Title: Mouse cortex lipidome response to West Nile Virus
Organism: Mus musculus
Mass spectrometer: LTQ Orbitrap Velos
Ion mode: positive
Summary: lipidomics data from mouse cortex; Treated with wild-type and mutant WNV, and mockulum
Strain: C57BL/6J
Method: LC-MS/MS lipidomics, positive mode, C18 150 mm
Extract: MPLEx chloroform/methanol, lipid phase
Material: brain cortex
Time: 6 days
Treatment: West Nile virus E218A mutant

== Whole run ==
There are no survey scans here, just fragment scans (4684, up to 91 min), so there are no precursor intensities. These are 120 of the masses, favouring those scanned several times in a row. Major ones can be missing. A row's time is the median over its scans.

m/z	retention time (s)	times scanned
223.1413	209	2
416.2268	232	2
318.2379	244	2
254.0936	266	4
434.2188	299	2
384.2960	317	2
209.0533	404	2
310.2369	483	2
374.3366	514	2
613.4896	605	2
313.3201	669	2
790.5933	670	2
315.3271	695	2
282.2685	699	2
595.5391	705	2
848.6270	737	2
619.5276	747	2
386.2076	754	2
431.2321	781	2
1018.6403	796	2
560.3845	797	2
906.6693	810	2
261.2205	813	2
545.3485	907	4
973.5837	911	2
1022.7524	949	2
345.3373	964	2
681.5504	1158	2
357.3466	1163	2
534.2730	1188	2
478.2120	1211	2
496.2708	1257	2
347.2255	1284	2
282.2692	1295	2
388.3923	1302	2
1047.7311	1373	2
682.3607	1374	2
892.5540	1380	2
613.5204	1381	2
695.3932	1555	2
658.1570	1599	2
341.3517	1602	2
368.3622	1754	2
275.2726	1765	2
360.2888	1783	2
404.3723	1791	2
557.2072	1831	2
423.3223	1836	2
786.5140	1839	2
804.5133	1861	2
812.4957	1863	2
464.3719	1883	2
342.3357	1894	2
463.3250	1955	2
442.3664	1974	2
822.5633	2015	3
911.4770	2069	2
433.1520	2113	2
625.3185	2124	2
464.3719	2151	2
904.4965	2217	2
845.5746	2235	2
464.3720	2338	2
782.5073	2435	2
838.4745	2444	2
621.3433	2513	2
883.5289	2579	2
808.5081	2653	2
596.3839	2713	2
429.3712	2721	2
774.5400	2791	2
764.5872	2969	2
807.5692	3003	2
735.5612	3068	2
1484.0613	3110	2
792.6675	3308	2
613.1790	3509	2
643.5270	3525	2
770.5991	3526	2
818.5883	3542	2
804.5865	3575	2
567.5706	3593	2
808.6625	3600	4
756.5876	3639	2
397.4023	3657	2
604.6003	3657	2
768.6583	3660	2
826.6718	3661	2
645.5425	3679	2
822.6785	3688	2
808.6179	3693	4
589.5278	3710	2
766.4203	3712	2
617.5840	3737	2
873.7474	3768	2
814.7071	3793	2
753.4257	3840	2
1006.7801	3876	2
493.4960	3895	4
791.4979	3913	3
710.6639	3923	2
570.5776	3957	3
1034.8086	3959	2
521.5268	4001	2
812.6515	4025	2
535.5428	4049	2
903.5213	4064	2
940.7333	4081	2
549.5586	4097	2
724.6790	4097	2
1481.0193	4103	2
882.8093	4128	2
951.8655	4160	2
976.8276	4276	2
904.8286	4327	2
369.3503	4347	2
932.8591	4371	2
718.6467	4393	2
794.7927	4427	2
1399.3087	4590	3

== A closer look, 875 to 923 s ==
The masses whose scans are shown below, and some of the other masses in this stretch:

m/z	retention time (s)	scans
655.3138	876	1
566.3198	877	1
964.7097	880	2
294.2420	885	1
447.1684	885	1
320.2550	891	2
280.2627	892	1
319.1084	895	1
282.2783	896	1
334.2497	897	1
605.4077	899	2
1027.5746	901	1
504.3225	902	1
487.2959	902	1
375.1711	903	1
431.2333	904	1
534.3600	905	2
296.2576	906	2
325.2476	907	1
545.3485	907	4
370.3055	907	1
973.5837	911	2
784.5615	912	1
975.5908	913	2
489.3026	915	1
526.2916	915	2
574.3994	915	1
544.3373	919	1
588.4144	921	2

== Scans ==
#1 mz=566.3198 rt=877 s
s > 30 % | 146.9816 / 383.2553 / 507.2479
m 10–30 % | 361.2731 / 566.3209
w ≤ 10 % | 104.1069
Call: Likely the lipid LPC 20:4 (C28H50NO7P, [M+Na]+).
Peak assignments:
  146.9816 C2H5NaO4P+
  361.2731 C23H37O3+
  507.2479 C25H41NaO7P+ loss of C3H9N
  566.3209 precursor

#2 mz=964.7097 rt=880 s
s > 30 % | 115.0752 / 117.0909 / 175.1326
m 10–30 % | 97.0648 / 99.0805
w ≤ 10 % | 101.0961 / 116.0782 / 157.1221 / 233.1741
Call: [M+NH4]+ of C48H98O17, probably CC(O)COC(C)COC(C)COC(C)COC(C)COC(C)COC(C)COC(C)COC(C)COC(C)COC(C)COC(C)COC(C)COC(C)COC(C)COC(C)CO. Class: Organooxygen compounds.
Chance of each structure for C48H98O17 [M+NH4]+:
  CC(O)COC(C)COC(C)COC(C)COC(C)COC(C)COC(C)COC(C)COC(C)COC(C)COC(C)COC(C)COC(C)COC(C)COC(C)COC(C)CO 0.74
  not listed 0.26
Peak assignments:
  97.0648 C6H9O+
  99.0805 C6H11O+
  115.0752 C6H11O2+
  117.0909 C6H13O2+
  157.1221 C9H17O2+
  175.1326 C9H19O3+
  233.1741 C12H25O4+

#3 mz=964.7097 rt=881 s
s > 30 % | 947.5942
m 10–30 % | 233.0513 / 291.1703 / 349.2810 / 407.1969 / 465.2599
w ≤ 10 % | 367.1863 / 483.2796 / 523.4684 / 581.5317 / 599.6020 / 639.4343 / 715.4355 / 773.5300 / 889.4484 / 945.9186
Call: Composition C48H102NO17+; not identified further. This scan alone may not settle the call. Much of the strong signal is not assigned to this ion.

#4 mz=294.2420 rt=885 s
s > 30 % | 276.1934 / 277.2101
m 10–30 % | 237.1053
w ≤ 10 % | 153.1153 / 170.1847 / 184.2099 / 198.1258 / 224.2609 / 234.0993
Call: Best ion formula, uncertain: C18H32NO2+. Much of the strong signal is not assigned to this ion.

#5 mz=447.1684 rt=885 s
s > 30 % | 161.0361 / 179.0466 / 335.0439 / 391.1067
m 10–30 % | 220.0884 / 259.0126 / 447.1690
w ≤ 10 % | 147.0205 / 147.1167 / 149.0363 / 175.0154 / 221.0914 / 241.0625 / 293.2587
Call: Formula candidates: C25H29NaO4P+, score 0.09. Mass differences fit C4H8 to 391.1067.

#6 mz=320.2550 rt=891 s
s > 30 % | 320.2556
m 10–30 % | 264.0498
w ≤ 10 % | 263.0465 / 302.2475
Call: Composition C18H35NNaO2+; not identified further. Another ion of the same compound would help confirm this.

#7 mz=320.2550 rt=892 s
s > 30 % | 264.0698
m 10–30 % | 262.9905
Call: Composition C18H35NNaO2+; not identified further. Another ion of the same compound would help confirm this. Much of the strong signal is not assigned to this ion.

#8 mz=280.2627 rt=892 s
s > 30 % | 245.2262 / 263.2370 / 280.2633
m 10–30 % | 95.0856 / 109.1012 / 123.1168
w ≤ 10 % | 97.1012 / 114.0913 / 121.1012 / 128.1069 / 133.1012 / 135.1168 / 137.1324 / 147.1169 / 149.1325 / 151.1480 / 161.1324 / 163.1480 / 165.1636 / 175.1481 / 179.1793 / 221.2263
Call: C18H34NO+; most likely C18H33NO as [M+H]+. No structure assigned.
Peak assignments:
  95.0856 C7H11+ loss of C11H23NO
  97.1012 C7H13+ loss of C11H21NO
  109.1012 C8H13+ loss of C10H21NO
  114.0913 C6H12NO+ loss of C12H22
  121.1012 C9H13+ loss of C9H21NO
  123.1168 C9H15+ loss of C9H19NO
  128.1069 C7H14NO+ loss of C11H20
  133.1012 C10H13+
  135.1168 C10H15+ loss of C8H19NO
  137.1324 C10H17+ loss of C8H17NO
  147.1169 C11H15+
  149.1325 C11H17+ loss of C7H17NO
  151.1480 C11H19+ loss of C7H15NO
  163.1480 C12H19+ loss of C6H15NO
  165.1636 C12H21+ loss of C6H13NO
  179.1793 C13H23+ loss of C5H11NO
  221.2263 C16H29+ loss of C2H5NO
  245.2262 C18H29+ loss of H2O + NH3
  263.2370 C18H31O+ loss of NH3
  280.2633 precursor

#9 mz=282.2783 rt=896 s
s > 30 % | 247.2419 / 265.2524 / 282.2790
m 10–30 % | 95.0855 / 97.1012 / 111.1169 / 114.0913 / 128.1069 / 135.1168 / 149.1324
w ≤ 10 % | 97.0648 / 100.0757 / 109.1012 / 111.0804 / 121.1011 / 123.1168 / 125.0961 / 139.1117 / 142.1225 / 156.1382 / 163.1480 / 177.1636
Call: A weak lead: FA 18:1 amide, C18H35NO, [M+H]+.
Peak assignments:
  95.0855 C7H11+ loss of C11H25NO
  97.0648 C6H9O+ loss of C12H27N
  97.1012 C7H13+ loss of C11H23NO
  100.0757 C5H10NO+ loss of C13H26
  109.1012 C8H13+ loss of C10H23NO
  111.0804 C7H11O+ loss of C11H25N
  111.1169 C8H15+ loss of C10H21NO
  114.0913 C6H12NO+ loss of C12H24
  121.1011 C9H13+
  123.1168 C9H15+ loss of C9H21NO
  125.0961 C8H13O+ loss of C10H23N
  128.1069 C7H14NO+ loss of C11H22
  135.1168 C10H15+
  139.1117 C9H15O+ loss of C9H21N
  142.1225 C8H16NO+ loss of C10H20
  149.1324 C11H17+
  156.1382 C9H18NO+ loss of C9H18
  247.2419 C18H31+ loss of H2O + NH3
  265.2524 C18H33O+ loss of NH3
  282.2790 precursor

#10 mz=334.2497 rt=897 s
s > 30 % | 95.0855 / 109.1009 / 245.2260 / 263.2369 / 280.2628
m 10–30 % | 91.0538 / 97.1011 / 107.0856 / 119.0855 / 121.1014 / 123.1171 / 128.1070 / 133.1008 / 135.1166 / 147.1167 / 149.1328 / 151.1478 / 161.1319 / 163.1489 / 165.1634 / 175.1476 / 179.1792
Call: By mass alone: 165.1634 C12H21+, 161.1319 C12H17+, 151.1478 C11H19+, 149.1328 C11H17+, 147.1167 C11H15+, 135.1166 C10H15+, 133.1008 C10H13+, 128.1070 C7H14NO+, 123.1171 C9H15+, 121.1014 C9H13+, 119.0855 C9H11+, 109.1009 C8H13+, 107.0856 C8H11+, 97.1011 C7H13+, 95.0855 C7H11+, 91.0538 C7H7+. Possible markers: 91.0538 (benzyl or tropylium).

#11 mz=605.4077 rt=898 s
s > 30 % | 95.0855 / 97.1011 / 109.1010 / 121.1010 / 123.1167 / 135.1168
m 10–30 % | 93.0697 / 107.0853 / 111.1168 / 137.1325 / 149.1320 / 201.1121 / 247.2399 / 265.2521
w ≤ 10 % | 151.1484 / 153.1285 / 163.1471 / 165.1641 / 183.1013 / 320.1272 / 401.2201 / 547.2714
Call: Formula candidates: C32H61O8S+, score 0.27. By mass alone: 165.1641 C12H21+, 151.1484 C11H19+, 149.1320 C11H17+, 137.1325 C10H17+, 135.1168 C10H15+, 123.1167 C9H15+, 121.1010 C9H13+, 111.1168 C8H15+, 109.1010 C8H13+, 107.0853 C8H11+, 97.1011 C7H13+, 95.0855 C7H11+, 93.0697 C7H9+.

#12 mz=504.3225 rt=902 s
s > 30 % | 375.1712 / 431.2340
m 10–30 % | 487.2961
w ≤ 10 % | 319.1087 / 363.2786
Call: Best ion formula, uncertain: C29H47NO4P+.
Chance of each structure for C29H43O4P [M+NH4]+:
  CC(C)(C)c1cc2c(c(C(C)(C)C)c1)OP(=O)(O)Oc1c(cc(C(C)(C)C)cc1C(C)(C)C)C2 0.47
  not listed 0.53
Peak assignments:
  319.1087 C17H20O4P+ loss of C12H27N
  375.1712 C21H28O4P+ loss of C8H19N
  431.2340 C25H36O4P+ loss of C4H11N
  487.2961 C29H44O4P+ loss of NH3

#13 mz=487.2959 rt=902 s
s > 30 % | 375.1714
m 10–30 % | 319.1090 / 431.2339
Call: Tentatively CC(C)(C)c1cc2c(c(C(C)(C)C)c1)OP(=O)(O)Oc1c(cc(C(C)(C)C)cc1C(C)(C)C)C2 (C29H43O4P, [M+H]+). Class: Organic phosphoric acids and derivatives.
Chance of each structure for C29H43O4P [M+H]+:
  CC(C)(C)c1cc2c(c(C(C)(C)C)c1)OP(=O)(O)Oc1c(cc(C(C)(C)C)cc1C(C)(C)C)C2 0.54
  CC(C)(C)c1ccc2c(C(C)(C)C)c1Cc1c(C(C)(C)C)ccc(c1C(C)(C)C)OP(=O)(O)O2 0.04
  COP1(=O)Oc2c(cc(C(C)(C)C)cc2C(C)(C)C)-c2cc(C(C)(C)C)cc(C(C)(C)C)c2O1 0.04
  CC(C)(C)c1cc2c(c(C(C)(C)C)c1)Cc1c(cc(C(C)(C)C)cc1C(C)(C)C)OP(=O)(O)O2 0.04
  not listed 0.34
Peak assignments:
  319.1090 C17H20O4P+ loss of C12H24
  375.1714 C21H28O4P+ loss of C8H16
  431.2339 C25H36O4P+ loss of C4H8

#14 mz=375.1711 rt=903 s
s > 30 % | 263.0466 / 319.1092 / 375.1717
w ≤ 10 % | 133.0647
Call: Best ion formula, uncertain: C21H28O4P+.
Peak assignments:
  263.0466 C13H12O4P+ loss of C8H16
  319.1092 C17H20O4P+ loss of C4H8
  375.1717 precursor

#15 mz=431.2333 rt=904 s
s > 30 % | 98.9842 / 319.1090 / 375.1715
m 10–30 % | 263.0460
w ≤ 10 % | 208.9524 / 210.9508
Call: Formula candidates: C25H36O4P+, score 0.31. Mass differences fit C4H8 to 375.1715.

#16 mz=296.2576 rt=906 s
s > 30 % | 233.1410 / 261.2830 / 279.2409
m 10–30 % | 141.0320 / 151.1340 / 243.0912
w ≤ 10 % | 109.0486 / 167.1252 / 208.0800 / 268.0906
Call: Best ion formula, uncertain: C18H34NO2+. Much of the strong signal is not assigned to this ion.

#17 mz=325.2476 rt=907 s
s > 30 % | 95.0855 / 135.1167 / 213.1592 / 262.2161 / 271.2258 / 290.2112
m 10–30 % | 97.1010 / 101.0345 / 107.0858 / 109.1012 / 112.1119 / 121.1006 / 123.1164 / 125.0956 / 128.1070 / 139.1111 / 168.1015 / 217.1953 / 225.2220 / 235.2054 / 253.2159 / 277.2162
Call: Best ion formula, uncertain: C18H33N2O3+.
Peak assignments:
  95.0855 C7H11+
  97.1010 C7H13+
  101.0345 C3H5N2O2+
  107.0858 C8H11+
  109.1012 C8H13+
  112.1119 C7H14N+
  121.1006 C9H13+
  123.1164 C9H15+
  125.0956 C8H13O+
  128.1070 C7H14NO+ loss of C11H19NO2
  135.1167 C10H15+ loss of C8H18N2O3
  139.1111 C9H15O+ loss of C9H18N2O2
  168.1015 C9H14NO2+ loss of C9H19NO
  213.1592 C11H21N2O2+ loss of C7H12O
  217.1953 C16H25+ loss of C2H8N2O3
  225.2220 C15H29O+ loss of C3H4N2O2
  235.2054 C16H27O+ loss of C2H6N2O2
  253.2159 C16H29O2+ loss of C2H4N2O
  262.2161 C17H28NO+ loss of CH5NO2
  271.2258 C16H31O3+ loss of C2H2N2
  290.2112 C18H28NO2+ loss of H2O + NH3

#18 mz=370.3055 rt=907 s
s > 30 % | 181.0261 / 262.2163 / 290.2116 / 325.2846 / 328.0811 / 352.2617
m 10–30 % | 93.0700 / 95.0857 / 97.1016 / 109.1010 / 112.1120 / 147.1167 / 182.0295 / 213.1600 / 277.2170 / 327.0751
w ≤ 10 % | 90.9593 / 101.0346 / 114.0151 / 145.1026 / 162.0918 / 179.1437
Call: Mass differences fit CH3NO to 325.2846. By mass alone: 147.1167 C11H15+, 112.1120 C7H14N+, 109.1010 C8H13+, 101.0346 C3H5N2O2+, 97.1016 C7H13+, 95.0857 C7H11+, 93.0700 C7H9+.

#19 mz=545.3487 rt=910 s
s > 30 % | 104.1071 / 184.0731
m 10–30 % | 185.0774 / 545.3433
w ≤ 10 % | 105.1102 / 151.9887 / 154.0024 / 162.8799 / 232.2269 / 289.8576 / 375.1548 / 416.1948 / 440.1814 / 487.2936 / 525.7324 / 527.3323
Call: Best ion formula, uncertain: C31H50N2O4P+. Another ion of the same compound would help confirm this.
Peak assignments:
  104.1071 C5H14NO+
  184.0731 C5H15NO4P+

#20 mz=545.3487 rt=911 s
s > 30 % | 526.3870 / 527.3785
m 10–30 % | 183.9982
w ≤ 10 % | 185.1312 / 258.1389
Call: Best ion formula, uncertain: C31H50N2O4P+. Another ion of the same compound would help confirm this. Much of the strong signal is not assigned to this ion.

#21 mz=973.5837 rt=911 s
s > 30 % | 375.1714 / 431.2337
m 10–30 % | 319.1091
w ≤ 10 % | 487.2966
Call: Best ion formula, uncertain: C58H87O8P2+.
Peak assignments:
  319.1091 C17H20O4P+
  375.1714 C21H28O4P+

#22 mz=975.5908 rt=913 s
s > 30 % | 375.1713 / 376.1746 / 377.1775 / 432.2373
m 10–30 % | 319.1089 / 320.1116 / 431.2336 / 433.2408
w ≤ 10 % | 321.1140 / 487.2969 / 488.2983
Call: Best ion formula, uncertain: C58H87O8P2+. The selected precursor is its M+2 isotope peak.

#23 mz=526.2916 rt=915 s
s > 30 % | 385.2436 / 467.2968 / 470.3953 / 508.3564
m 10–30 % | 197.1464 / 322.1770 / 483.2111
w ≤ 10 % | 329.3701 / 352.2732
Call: Composition C27H45NO7P+; not identified further. This scan alone may not settle the call.

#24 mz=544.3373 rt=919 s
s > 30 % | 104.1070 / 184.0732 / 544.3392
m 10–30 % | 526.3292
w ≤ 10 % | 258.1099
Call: Likely the lipid LPC 20:4 (C28H50NO7P, [M+H]+).
Peak assignments:
  104.1070 C5H14NO+
  184.0732 C5H15NO4P+
  526.3292 C28H49NO6P+ loss of H2O
  544.3392 precursor

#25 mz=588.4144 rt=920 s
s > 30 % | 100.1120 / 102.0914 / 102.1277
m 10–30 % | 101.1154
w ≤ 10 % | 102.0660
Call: Formula candidates: C37H54N3O3+, score 0.22. By mass alone: 102.1277 C6H16N+, 102.0914 C5H12NO+, 102.0660 C3H8N3O+, 100.1120 C6H14N+.

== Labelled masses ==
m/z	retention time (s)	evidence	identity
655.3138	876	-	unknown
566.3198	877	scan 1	likely LPC 20:4, C28H50NO7P [M+Na]+
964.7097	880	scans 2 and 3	likely CC(O)COC(C)COC(C)COC(C)COC(C)COC(C)COC(C)COC(C)COC(C)COC(C)COC(C)COC(C)COC(C)COC(C)COC(C)COC(C)CO, C48H98O17 [M+NH4]+, usually a lab contaminant
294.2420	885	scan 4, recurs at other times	tentatively C18H32NO2+ (the spectrum may be mixed) (perhaps background, or a peak's tail)
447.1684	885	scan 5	unknown
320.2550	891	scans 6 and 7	probably C18H35NNaO2+
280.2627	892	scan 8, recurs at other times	probably C18H33NO [M+H]+ (perhaps background, or a peak's tail)
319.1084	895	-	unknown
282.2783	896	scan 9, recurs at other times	tentatively FA 18:1 amide, C18H35NO [M+H]+, usually a lab contaminant (perhaps background, or a peak's tail)
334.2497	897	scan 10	unknown
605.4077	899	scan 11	unknown
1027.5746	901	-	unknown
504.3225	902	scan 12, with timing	probably [M+NH4]+ of the molecule that gives 487.2959 (C29H43O4P), usually a lab contaminant
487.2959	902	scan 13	tentatively CC(C)(C)c1cc2c(c(C(C)(C)C)c1)OP(=O)(O)Oc1c(cc(C(C)(C)C)cc1C(C)(C)C)C2, C29H43O4P [M+H]+, usually a lab contaminant
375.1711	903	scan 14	tentatively C21H28O4P+
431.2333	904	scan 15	unknown
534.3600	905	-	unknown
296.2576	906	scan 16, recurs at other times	tentatively C18H34NO2+ (the spectrum may be mixed) (perhaps background, or a peak's tail)
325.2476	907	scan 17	tentatively C18H33N2O3+
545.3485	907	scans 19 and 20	tentatively C31H50N2O4P+
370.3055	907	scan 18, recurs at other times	unknown (perhaps background, or a peak's tail)
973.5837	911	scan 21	tentatively C58H87O8P2+
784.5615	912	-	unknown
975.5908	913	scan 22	perhaps an isotope peak of C58H87O8P2+
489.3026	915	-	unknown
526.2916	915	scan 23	probably C27H45NO7P+
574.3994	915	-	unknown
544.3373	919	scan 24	likely LPC 20:4, C28H50NO7P [M+H]+
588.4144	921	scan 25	unknown

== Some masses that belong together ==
- At 902 s, 2 masses probably come from one molecule, tentatively CC(C)(C)c1cc2c(c(C(C)(C)C)c1)OP(=O)(O)Oc1c(cc(C(C)(C)C)cc1C(C)(C)C)C2 (C29H43O4P), usually a lab contaminant: 487.2959 [M+H]+ and 504.3225 [M+NH4]+.